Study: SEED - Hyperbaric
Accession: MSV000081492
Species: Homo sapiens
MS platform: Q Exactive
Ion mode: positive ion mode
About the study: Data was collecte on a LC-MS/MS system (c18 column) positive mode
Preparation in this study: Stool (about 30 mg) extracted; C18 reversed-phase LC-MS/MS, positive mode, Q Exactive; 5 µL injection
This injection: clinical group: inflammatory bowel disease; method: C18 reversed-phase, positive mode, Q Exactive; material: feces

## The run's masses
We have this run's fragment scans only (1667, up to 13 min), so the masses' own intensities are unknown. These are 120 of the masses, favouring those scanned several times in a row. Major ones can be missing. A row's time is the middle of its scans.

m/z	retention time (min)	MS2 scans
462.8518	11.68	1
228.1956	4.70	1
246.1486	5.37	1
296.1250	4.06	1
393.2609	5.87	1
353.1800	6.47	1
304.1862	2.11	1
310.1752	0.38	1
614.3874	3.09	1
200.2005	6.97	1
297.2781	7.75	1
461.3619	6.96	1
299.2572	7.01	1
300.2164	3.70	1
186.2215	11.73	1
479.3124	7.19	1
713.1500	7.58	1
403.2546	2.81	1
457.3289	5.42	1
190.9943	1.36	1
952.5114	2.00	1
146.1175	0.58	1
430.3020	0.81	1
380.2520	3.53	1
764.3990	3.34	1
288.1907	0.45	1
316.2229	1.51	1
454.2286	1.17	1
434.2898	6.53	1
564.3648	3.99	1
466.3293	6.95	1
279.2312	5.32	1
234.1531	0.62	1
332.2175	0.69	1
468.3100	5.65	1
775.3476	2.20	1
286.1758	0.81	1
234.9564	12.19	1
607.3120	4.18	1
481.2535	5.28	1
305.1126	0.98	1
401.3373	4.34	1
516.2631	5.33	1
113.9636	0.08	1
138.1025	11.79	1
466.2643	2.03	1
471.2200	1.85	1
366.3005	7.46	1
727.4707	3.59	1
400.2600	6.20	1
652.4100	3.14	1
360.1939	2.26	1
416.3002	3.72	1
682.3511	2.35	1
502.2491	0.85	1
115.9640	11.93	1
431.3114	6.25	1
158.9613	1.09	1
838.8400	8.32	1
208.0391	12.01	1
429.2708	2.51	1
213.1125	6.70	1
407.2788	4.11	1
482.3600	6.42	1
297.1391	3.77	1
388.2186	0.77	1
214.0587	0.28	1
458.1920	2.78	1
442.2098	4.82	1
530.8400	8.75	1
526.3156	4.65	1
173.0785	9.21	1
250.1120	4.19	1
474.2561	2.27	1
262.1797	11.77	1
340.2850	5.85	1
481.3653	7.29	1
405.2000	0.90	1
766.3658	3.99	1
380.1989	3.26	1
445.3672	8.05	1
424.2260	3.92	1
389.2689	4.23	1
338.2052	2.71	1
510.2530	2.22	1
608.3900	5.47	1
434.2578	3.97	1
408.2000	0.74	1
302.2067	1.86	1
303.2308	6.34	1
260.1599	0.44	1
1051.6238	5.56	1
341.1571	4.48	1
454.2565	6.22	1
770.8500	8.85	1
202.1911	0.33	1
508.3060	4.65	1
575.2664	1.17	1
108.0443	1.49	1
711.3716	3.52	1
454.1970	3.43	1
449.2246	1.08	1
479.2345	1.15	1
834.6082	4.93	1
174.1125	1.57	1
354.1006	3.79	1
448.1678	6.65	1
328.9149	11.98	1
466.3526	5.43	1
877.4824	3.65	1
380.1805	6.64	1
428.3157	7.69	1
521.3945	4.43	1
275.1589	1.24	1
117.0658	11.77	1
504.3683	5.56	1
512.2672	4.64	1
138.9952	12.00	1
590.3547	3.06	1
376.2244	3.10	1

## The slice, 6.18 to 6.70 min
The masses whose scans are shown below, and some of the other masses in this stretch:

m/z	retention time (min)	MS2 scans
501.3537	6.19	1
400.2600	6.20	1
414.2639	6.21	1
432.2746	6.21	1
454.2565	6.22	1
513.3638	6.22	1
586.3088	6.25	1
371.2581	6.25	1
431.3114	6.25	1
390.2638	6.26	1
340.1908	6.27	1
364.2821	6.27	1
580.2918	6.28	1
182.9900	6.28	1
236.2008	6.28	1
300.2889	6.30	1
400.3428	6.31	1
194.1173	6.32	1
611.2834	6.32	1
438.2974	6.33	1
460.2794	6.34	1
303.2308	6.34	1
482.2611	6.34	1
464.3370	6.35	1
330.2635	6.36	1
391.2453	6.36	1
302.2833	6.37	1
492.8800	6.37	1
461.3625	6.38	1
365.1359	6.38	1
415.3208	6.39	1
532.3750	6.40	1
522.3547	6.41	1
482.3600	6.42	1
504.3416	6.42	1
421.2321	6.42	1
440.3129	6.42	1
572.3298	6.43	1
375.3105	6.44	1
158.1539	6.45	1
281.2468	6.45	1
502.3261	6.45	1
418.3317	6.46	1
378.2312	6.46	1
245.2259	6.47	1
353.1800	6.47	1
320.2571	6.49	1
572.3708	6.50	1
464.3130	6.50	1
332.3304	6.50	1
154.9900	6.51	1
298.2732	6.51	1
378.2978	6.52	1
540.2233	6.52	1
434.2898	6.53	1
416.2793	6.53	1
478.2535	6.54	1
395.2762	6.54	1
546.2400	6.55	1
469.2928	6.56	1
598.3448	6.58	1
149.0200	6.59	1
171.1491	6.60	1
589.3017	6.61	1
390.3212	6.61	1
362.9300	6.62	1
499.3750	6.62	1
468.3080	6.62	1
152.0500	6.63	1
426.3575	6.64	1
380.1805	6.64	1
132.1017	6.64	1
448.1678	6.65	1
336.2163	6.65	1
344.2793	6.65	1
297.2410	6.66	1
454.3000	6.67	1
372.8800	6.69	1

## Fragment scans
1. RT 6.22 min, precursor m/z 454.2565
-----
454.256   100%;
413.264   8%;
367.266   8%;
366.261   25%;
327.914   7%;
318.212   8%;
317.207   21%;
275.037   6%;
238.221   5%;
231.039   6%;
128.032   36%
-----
The ion is C25H37NNaO5+. Another ion of the same compound would help confirm this.

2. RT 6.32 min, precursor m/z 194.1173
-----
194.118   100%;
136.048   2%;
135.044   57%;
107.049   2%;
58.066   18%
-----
Tentatively (4-carboxyphenyl)methyl-trimethylazanium, C[N+](C)(C)Cc1ccc(C(=O)O)cc1 (C11H16NO2, [M]+).
Peaks: 58.066 C3H8N+ loss of C8H8O2; 107.049 C7H7O+ loss of C4H9NO; 135.044 C8H7O2+ loss of C3H9N; 194.118 C11H16NO2+ (precursor)
Ranked candidates for C11H16NO2 [M]+: 0.58 (4-carboxyphenyl)methyl-trimethylazanium, C[N+](C)(C)Cc1ccc(C(=O)O)cc1; 0.06 (3-carboxyphenyl)methyl-trimethylazanium, C[N+](C)(C)Cc1cccc(C(=O)O)c1; 0.36 something else

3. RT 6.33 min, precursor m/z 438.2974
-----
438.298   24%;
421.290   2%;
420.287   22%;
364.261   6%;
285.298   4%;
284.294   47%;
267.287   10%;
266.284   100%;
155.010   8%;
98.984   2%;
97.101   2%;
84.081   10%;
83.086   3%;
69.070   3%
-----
[M+H]+ of LPE O-16:1, C21H44NO6P; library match, given at the level the spectrum supports.
Peaks: 83.086 C6H11+; 84.081 C5H10N+; 97.101 C7H13+; 98.984 H4O4P+; 155.010 C3H8O5P+; 266.284 C18H36N+ loss of C3H9O6P; 284.294 C18H38NO+ loss of C3H7O5P; 364.261 C18H39NO4P+ loss of C3H6O2; 420.287 C21H43NO5P+ loss of H2O; 438.298 C21H45NO6P+ (precursor)

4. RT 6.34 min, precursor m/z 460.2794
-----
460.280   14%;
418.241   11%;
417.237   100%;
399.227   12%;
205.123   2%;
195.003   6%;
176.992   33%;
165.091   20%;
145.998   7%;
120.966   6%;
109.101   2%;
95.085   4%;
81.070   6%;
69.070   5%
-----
Comes out with scan 3, and together they fit one molecule, C21H44NO6P, as [M+H]+ there and [M+Na]+ here. A weak lead: LPE O-16:1, C21H44NO6P, [M+Na]+.
Peaks: 69.070 C5H9+; 81.070 C6H9+; 95.085 C7H11+; 145.998 C2H6NNaO3P+; 165.091 C10H13O2+; 176.992 C3H7NaO5P+; 195.003 C3H9NaO6P+; 399.227 C19H37NaO5P+ loss of C2H7NO; 417.237 C19H39NaO6P+ loss of C2H5N; 460.280 C21H44NNaO6P+ (precursor)

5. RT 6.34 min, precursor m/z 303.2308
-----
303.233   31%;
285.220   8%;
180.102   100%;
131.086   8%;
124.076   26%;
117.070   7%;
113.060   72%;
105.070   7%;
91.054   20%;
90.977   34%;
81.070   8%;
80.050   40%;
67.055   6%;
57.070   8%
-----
The ion is C20H31O2+.

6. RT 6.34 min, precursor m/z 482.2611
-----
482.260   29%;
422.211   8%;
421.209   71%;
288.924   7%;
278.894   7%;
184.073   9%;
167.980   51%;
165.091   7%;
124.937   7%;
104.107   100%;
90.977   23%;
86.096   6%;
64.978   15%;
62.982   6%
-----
Comes out with scan 3, and together they fit one molecule, C21H44NO6P, as [M+H]+ there and [M+2Na-H]+ here. Without that clue: Low-mass fragments fit 165.091 C10H13O2+, 104.107 C5H14NO+, 86.096 C5H12N+. Possible markers: 104.107 (choline).

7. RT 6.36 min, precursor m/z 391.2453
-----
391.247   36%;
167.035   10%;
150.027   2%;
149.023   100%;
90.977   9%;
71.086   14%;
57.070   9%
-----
Best ion formula, uncertain: C21H36NaO5+. This spectrum alone may not be enough to confirm it.
Peaks: 57.070 C4H9+; 71.086 C5H11+; 149.023 C8H5O3+; 167.035 C8H7O4+; 391.247 C21H36NaO5+ (precursor)
Ranked candidates for C21H36O5 [M+Na]+: 0.06 1,2r-diacetoxy-4r-hydroxy-n-heptadeca-16-yne, C#CCCCCCCCCCCCC(O)CC(COC(C)=O)OC(C)=O; 0.06 [(2R,4R)-2-acetyloxy-1-hydroxyheptadec-16-yn-4-yl] acetate, C#CCCCCCCCCCCCC(CC(CO)OC(C)=O)OC(C)=O; 0.03 1,4r-diacetoxy-2r-hydroxy-n-heptadec-16-yne, C#CCCCCCCCCCCCC(CC(O)COC(C)=O)OC(C)=O; 0.85 something else

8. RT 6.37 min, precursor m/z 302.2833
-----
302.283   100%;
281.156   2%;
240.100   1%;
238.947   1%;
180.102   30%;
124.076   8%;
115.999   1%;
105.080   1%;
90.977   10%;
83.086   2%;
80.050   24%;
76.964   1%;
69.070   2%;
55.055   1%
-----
Low-mass fragments fit 83.086 C6H11+, 80.050 C5H6N+, 69.070 C5H9+.

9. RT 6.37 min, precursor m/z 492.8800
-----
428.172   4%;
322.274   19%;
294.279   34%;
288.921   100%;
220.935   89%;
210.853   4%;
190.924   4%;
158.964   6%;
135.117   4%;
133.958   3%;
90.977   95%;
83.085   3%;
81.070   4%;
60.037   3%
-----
Reads as inorganic or metal-containing ion.

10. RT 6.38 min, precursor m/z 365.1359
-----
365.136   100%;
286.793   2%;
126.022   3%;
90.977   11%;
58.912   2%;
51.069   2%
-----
Best ion formula, uncertain: C20H22NaO5+. A better scan would help confirm this.

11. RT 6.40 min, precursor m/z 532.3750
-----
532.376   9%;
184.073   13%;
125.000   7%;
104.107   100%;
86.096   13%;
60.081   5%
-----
A weak lead: LPC O-20:3, C28H54NO6P, [M+H]+.
Peaks: 60.081 C3H10N+; 86.096 C5H12N+; 104.107 C5H14NO+; 125.000 C2H6O4P+; 184.073 C5H15NO4P+; 532.376 C28H55NO6P+ (precursor)

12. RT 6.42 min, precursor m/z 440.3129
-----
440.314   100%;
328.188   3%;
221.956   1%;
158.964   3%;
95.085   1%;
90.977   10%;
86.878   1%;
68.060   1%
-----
The ion is C26H43NNaO3+. Another ion of the same compound would help confirm this.

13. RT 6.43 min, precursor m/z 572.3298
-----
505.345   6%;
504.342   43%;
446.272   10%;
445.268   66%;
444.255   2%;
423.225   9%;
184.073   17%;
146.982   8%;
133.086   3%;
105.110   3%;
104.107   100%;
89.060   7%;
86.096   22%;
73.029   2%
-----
Low-mass fragments fit 104.107 C5H14NO+, 89.060 C4H9O2+, 86.096 C5H12N+. Possible markers: 104.107 (choline).

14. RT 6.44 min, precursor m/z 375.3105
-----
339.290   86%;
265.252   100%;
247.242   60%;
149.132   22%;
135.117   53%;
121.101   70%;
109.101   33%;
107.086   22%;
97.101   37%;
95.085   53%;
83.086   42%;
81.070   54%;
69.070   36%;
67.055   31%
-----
Likely the lipid MG 18:0;O (C21H42O5, [M+H]+).
Peaks: 67.055 C5H7+; 69.070 C5H9+; 81.070 C6H9+; 83.086 C6H11+; 95.085 C7H11+; 97.101 C7H13+; 107.086 C8H11+; 109.101 C8H13+; 121.101 C9H13+; 135.117 C10H15+; 149.132 C11H17+; 247.242 C18H31+; 265.252 C18H33O+; 339.290 C21H39O3+ loss of 2 H2O

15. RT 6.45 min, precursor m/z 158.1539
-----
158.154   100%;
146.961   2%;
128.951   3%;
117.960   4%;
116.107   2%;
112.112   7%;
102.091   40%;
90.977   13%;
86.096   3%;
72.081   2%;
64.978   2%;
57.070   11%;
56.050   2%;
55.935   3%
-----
Likely formula C9H19NO ([M+H]+, ion C9H20NO+).
Peaks: 56.050 C3H6N+ loss of C6H14O; 57.070 C4H9+ loss of C5H11NO; 72.081 C4H10N+ loss of C5H10O; 86.096 C5H12N+ loss of C4H8O; 102.091 C5H12NO+ loss of C4H8; 112.112 C7H14N+ loss of C2H6O; 158.154 C9H20NO+ (precursor)

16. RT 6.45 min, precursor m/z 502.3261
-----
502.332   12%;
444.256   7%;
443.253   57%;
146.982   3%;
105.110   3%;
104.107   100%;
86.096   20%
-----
Likely formula C24H50NO6P ([M+Na]+, ion C24H50NNaO6P+). Class: Glycerophospholipids.
Peaks: 86.096 C5H12N+; 104.107 C5H14NO+; 443.253 C21H41NaO6P+ loss of C3H9N; 502.332 C24H50NNaO6P+ (precursor)

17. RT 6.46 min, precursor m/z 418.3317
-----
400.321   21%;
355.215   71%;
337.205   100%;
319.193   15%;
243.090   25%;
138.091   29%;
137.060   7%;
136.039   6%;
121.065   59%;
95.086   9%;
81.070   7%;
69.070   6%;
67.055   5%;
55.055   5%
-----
Likely formula C26H43NO3 ([M+H]+, ion C26H44NO3+). Much of the strong signal is not assigned to this ion.

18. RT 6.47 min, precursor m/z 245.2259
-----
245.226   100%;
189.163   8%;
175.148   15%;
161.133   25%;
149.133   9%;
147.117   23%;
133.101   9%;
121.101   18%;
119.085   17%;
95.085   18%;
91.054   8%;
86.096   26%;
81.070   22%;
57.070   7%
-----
Mass differences fit C4H8 to 189.163. Low-mass fragments fit 161.133 C12H17+, 149.133 C11H17+, 147.117 C11H15+, 133.101 C10H13+, 121.101 C9H13+, 119.085 C9H11+, 95.085 C7H11+, 91.054 C7H7+, 81.070 C6H9+, 57.070 C4H9+. Possible markers: 91.054 (benzyl or tropylium).

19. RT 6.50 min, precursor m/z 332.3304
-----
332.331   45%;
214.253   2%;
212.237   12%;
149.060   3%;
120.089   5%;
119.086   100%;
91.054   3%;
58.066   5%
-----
[M]+ of C23H42N; probably dodecyl-[(4-ethylphenyl)methyl]-dimethylazanium, CCCCCCCCCCCC[N+](C)(C)Cc1ccc(CC)cc1 or a near isomer. Class: Benzene and substituted derivatives.
Peaks: 58.066 C3H8N+; 119.086 C9H11+; 212.237 C14H30N+ loss of C9H12; 332.331 C23H42N+ (precursor)

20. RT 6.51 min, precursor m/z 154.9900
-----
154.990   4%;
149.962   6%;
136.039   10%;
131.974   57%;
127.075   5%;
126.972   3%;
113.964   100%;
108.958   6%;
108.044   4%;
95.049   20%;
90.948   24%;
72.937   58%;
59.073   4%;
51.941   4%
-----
Reads as inorganic or metal-containing ion.

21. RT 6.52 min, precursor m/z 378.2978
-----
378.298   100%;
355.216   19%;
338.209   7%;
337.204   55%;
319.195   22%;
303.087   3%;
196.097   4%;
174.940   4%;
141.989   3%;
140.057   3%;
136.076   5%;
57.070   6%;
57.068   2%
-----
Low-mass fragments fit 136.076 C8H10NO+, 57.070 C4H9+.

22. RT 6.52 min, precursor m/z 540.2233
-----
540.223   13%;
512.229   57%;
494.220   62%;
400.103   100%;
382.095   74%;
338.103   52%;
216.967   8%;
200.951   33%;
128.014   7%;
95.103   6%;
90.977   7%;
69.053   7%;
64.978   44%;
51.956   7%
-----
Tentative formulas, best first: C24H39NNaO9S+ 0.14. Mass differences fit CO to 512.229, CH2O2 to 494.220.

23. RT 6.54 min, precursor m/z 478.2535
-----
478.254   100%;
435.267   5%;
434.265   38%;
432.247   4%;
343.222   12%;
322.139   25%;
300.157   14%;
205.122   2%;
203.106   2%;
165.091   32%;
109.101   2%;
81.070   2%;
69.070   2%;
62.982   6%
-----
Tentative formulas, best first: C24H36N3O7+ 0.21. Mass differences fit CO2 to 434.265, CH2O2 to 432.247. Low-mass fragments fit 109.101 C8H13+, 81.070 C6H9+, 69.070 C5H9+.

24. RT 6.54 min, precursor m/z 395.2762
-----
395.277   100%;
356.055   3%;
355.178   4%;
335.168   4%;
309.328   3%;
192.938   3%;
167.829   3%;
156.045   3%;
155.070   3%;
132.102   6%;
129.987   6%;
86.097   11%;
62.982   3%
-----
Low-mass fragments fit 132.102 C6H14NO2+, 86.097 C5H12N+. Possible markers: 86.097 (leucine or isoleucine immonium).

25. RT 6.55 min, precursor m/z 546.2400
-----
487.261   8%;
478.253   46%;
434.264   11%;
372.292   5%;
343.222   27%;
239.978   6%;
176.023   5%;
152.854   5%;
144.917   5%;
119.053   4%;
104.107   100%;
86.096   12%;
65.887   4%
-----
Low-mass fragments fit 104.107 C5H14NO+, 86.096 C5H12N+. Possible markers: 104.107 (choline).

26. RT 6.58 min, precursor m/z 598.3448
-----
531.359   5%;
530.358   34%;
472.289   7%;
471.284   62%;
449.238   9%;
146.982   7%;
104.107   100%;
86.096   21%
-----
Low-mass fragments fit 104.107 C5H14NO+, 86.096 C5H12N+. Possible markers: 104.107 (choline), 86.096 (leucine or isoleucine immonium).

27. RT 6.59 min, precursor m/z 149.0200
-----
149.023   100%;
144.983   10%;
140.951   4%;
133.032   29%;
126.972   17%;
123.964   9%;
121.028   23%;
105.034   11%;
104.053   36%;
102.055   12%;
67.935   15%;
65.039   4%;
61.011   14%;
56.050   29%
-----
Reads as inorganic or metal-containing ion. A better scan would help confirm this.

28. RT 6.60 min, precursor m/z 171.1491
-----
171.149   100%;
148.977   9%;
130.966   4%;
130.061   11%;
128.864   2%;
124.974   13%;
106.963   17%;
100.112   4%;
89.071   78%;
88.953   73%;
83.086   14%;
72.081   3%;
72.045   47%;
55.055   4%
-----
Likely formula C9H18N2O ([M+H]+, ion C9H19N2O+).
Peaks: 55.055 C4H7+ loss of C5H12N2O; 72.045 C3H6NO+ loss of C6H13N; 83.086 C6H11+ loss of C3H8N2O; 89.071 C3H9N2O+ loss of C6H10; 100.112 C6H14N+ loss of C3H5NO; 171.149 C9H19N2O+ (precursor)
Ranked candidates for C9H18N2O [M+H]+: 0.31 3-Cyclohexyl-1,1-dimethylurea, CN(C)C(=O)NC1CCCCC1; 0.04 1-Cyclohexyl-3-ethylurea, CCNC(=O)NC1CCCCC1; 0.65 something else

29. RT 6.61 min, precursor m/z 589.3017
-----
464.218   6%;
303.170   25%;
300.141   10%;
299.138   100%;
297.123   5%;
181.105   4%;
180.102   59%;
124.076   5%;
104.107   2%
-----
Tentatively C=CC1=C(C)C(Cc2[nH]c(Cc3[nH]c(C=C4NC(=O)C(C)=C4CC)c(C)c3CCC(=O)O)c(CCC(=O)O)c2C)NC1=O or a related isomer (C33H40N4O6, [M+H]+).
Peaks: 124.076 C7H10NO+; 180.102 C10H14NO2+; 297.123 C17H17N2O3+; 299.138 C17H19N2O3+; 303.170 C17H23N2O3+; 464.218 C26H30N3O5+ loss of C7H11NO

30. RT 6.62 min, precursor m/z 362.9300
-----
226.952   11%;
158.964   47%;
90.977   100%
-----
Reads as salt cluster ion.

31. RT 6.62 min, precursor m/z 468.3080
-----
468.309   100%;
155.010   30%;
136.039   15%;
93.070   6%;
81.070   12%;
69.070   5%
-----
Best ion formula, uncertain: C22H47NO7P+.
Peaks: 69.070 C5H9+; 81.070 C6H9+; 93.070 C7H9+; 136.039 C7H6NO2+; 155.010 C3H8O5P+; 468.309 C22H47NO7P+ (precursor)

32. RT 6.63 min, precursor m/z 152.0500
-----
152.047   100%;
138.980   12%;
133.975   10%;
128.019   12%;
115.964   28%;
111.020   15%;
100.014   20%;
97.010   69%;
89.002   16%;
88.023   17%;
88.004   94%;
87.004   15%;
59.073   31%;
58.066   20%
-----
Low-mass fragments fit 58.066 C3H8N+.

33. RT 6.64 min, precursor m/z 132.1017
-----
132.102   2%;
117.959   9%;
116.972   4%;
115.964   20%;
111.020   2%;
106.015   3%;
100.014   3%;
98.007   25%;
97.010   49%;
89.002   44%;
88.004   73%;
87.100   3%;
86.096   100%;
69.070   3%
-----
Tentatively Leucine, CC(C)CC(N)C(=O)O or a related isomer (C6H13NO2, [M+H]+). Much of the strong signal is not assigned to this ion.

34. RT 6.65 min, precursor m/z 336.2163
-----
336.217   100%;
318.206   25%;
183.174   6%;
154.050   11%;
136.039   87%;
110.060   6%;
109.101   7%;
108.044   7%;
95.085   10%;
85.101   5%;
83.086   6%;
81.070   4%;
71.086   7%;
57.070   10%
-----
Tentatively 5-(dodecanoylamino)-2-hydroxybenzoic acid, CCCCCCCCCCCC(=O)Nc1ccc(O)c(C(=O)O)c1 or a related isomer (C19H29NO4, [M+H]+). Class: Benzene and substituted derivatives.
Peaks: 57.070 C4H9+; 71.086 C5H11+; 81.070 C6H9+; 83.086 C6H11+; 85.101 C6H13+; 95.085 C7H11+; 108.044 C6H6NO+; 109.101 C8H13+; 110.060 C6H8NO+; 136.039 C7H6NO2+; 154.050 C7H8NO3+ loss of C12H22O; 183.174 C12H23O+ loss of C7H7NO3; 318.206 C19H28NO3+ loss of H2O; 336.217 C19H30NO4+ (precursor)

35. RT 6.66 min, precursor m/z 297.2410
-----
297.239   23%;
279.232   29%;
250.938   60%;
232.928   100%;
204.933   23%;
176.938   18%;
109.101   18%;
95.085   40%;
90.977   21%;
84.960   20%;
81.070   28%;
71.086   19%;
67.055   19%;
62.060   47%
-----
The ion is C18H33O3+. Much of the strong signal is not assigned to this ion.

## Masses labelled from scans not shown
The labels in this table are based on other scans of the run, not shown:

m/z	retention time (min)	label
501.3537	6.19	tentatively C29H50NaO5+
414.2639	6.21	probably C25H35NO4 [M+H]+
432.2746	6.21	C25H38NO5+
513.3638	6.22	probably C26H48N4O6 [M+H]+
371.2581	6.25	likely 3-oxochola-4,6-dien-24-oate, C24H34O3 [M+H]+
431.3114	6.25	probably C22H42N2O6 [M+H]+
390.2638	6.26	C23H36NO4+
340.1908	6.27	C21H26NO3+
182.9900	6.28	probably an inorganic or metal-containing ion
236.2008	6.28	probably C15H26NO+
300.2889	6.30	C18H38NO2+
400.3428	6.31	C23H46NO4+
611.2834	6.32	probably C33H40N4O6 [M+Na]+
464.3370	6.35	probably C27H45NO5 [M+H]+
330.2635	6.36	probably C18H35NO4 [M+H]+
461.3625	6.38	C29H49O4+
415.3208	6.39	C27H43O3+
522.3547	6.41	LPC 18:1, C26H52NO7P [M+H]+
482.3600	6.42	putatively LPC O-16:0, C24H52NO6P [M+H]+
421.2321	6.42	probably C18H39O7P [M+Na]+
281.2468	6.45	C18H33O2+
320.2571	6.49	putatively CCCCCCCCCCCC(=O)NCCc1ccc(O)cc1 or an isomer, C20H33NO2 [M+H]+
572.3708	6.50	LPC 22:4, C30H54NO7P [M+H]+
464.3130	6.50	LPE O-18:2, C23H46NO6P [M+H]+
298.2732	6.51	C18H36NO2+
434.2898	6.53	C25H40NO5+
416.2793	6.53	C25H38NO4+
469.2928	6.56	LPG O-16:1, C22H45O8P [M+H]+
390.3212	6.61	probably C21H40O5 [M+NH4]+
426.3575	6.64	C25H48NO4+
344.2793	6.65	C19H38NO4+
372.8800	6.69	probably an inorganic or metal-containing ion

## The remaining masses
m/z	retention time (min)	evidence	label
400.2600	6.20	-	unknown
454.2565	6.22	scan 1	probably C25H37NNaO5+
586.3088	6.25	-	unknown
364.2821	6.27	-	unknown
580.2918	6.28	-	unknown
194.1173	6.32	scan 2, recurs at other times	tentatively (4-carboxyphenyl)methyl-trimethylazanium, C11H16NO2 [M]+, usually a lab contaminant (perhaps background, or a peak's tail)
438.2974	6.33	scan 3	putatively LPE O-16:1, C21H44NO6P [M+H]+
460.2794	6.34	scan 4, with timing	probably [M+Na]+ of the molecule that gives 438.2974 (putatively LPE O-16:1)
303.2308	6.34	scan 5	probably C20H31O2+
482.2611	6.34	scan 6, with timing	probably [M+2Na-H]+ of the molecule that gives 438.2974 (putatively LPE O-16:1)
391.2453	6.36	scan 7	tentatively C21H36NaO5+
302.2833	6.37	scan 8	unknown
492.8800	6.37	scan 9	probably an inorganic or metal-containing ion
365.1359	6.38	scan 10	tentatively C20H22NaO5+
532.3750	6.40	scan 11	tentatively LPC O-20:3, C28H54NO6P [M+H]+
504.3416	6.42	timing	probably [M+Na]+ of the molecule that gives 482.3600 (putatively LPC O-16:0)
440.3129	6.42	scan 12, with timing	probably [M+Na]+ of the molecule that gives 418.3317 (C26H43NO3)
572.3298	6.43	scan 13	unknown
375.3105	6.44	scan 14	likely MG 18:0;O, C21H42O5 [M+H]+
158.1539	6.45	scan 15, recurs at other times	probably C9H19NO [M+H]+ (perhaps background, or a peak's tail)
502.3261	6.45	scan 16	probably C24H50NO6P [M+Na]+
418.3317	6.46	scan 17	probably C26H43NO3 [M+H]+ (the spectrum may be mixed)
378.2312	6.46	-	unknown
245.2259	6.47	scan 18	unknown
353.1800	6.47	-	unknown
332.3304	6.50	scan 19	likely dodecyl-[(4-ethylphenyl)methyl]-dimethylazanium or an isomer, C23H42N [M]+, usually a lab contaminant
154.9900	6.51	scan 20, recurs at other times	probably an inorganic or metal-containing ion (perhaps background, or a peak's tail)
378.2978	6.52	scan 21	unknown
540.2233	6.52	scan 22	unknown
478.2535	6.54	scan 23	unknown
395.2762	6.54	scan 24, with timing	probably [M+Na]+ of the molecule that gives 390.3212 (C21H40O5)
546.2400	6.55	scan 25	unknown
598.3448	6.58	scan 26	unknown
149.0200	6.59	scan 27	probably an inorganic or metal-containing ion
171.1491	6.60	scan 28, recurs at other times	probably C9H18N2O [M+H]+ (perhaps background, or a peak's tail)
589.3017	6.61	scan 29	tentatively C=CC1=C(C)C(Cc2[nH]c(Cc3[nH]c(C=C4NC(=O)C(C)=C4CC)c(C)c3CCC(=O)O)c(CCC(=O)O)c2C)NC1=O or an isomer, C33H40N4O6 [M+H]+
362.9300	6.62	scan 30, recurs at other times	probably a salt cluster ion (perhaps background, or a peak's tail)
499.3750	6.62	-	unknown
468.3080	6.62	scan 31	tentatively C22H47NO7P+
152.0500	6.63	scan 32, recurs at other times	unknown (perhaps background, or a peak's tail)
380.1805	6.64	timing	probably [M+2Na-H]+ of the molecule that gives 336.2163 (tentatively 5-(dodecanoylamino)-2-hydroxybenzoic acid or an isomer)
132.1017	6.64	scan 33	tentatively Leucine or an isomer, C6H13NO2 [M+H]+ (the spectrum may be mixed)
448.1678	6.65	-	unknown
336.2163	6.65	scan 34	tentatively 5-(dodecanoylamino)-2-hydroxybenzoic acid or an isomer, C19H29NO4 [M+H]+
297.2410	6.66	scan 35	probably C18H33O3+ (the spectrum may be mixed)
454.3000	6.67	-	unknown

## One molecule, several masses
- At 6.33 min, 3 masses probably come from one molecule, putatively LPE O-16:1 (C21H44NO6P): 438.2974 [M+H]+, 460.2794 [M+Na]+ and 482.2611 [M+2Na-H]+.
- At 6.42 min, 2 masses probably come from one molecule, putatively LPC O-16:0 (C24H52NO6P): 482.3600 [M+H]+ and 504.3416 [M+Na]+.
- At 6.46 min, 2 masses probably come from one molecule, C26H43NO3: 418.3317 [M+H]+ and 440.3129 [M+Na]+.
- At 6.61 min, 2 masses probably come from one molecule, C21H40O5: 390.3212 [M+NH4]+ and 395.2762 [M+Na]+.
- At 6.65 min, 2 masses probably come from one molecule, tentatively 5-(dodecanoylamino)-2-hydroxybenzoic acid or an isomer (C19H29NO4): 336.2163 [M+H]+ and 380.1805 [M+2Na-H]+.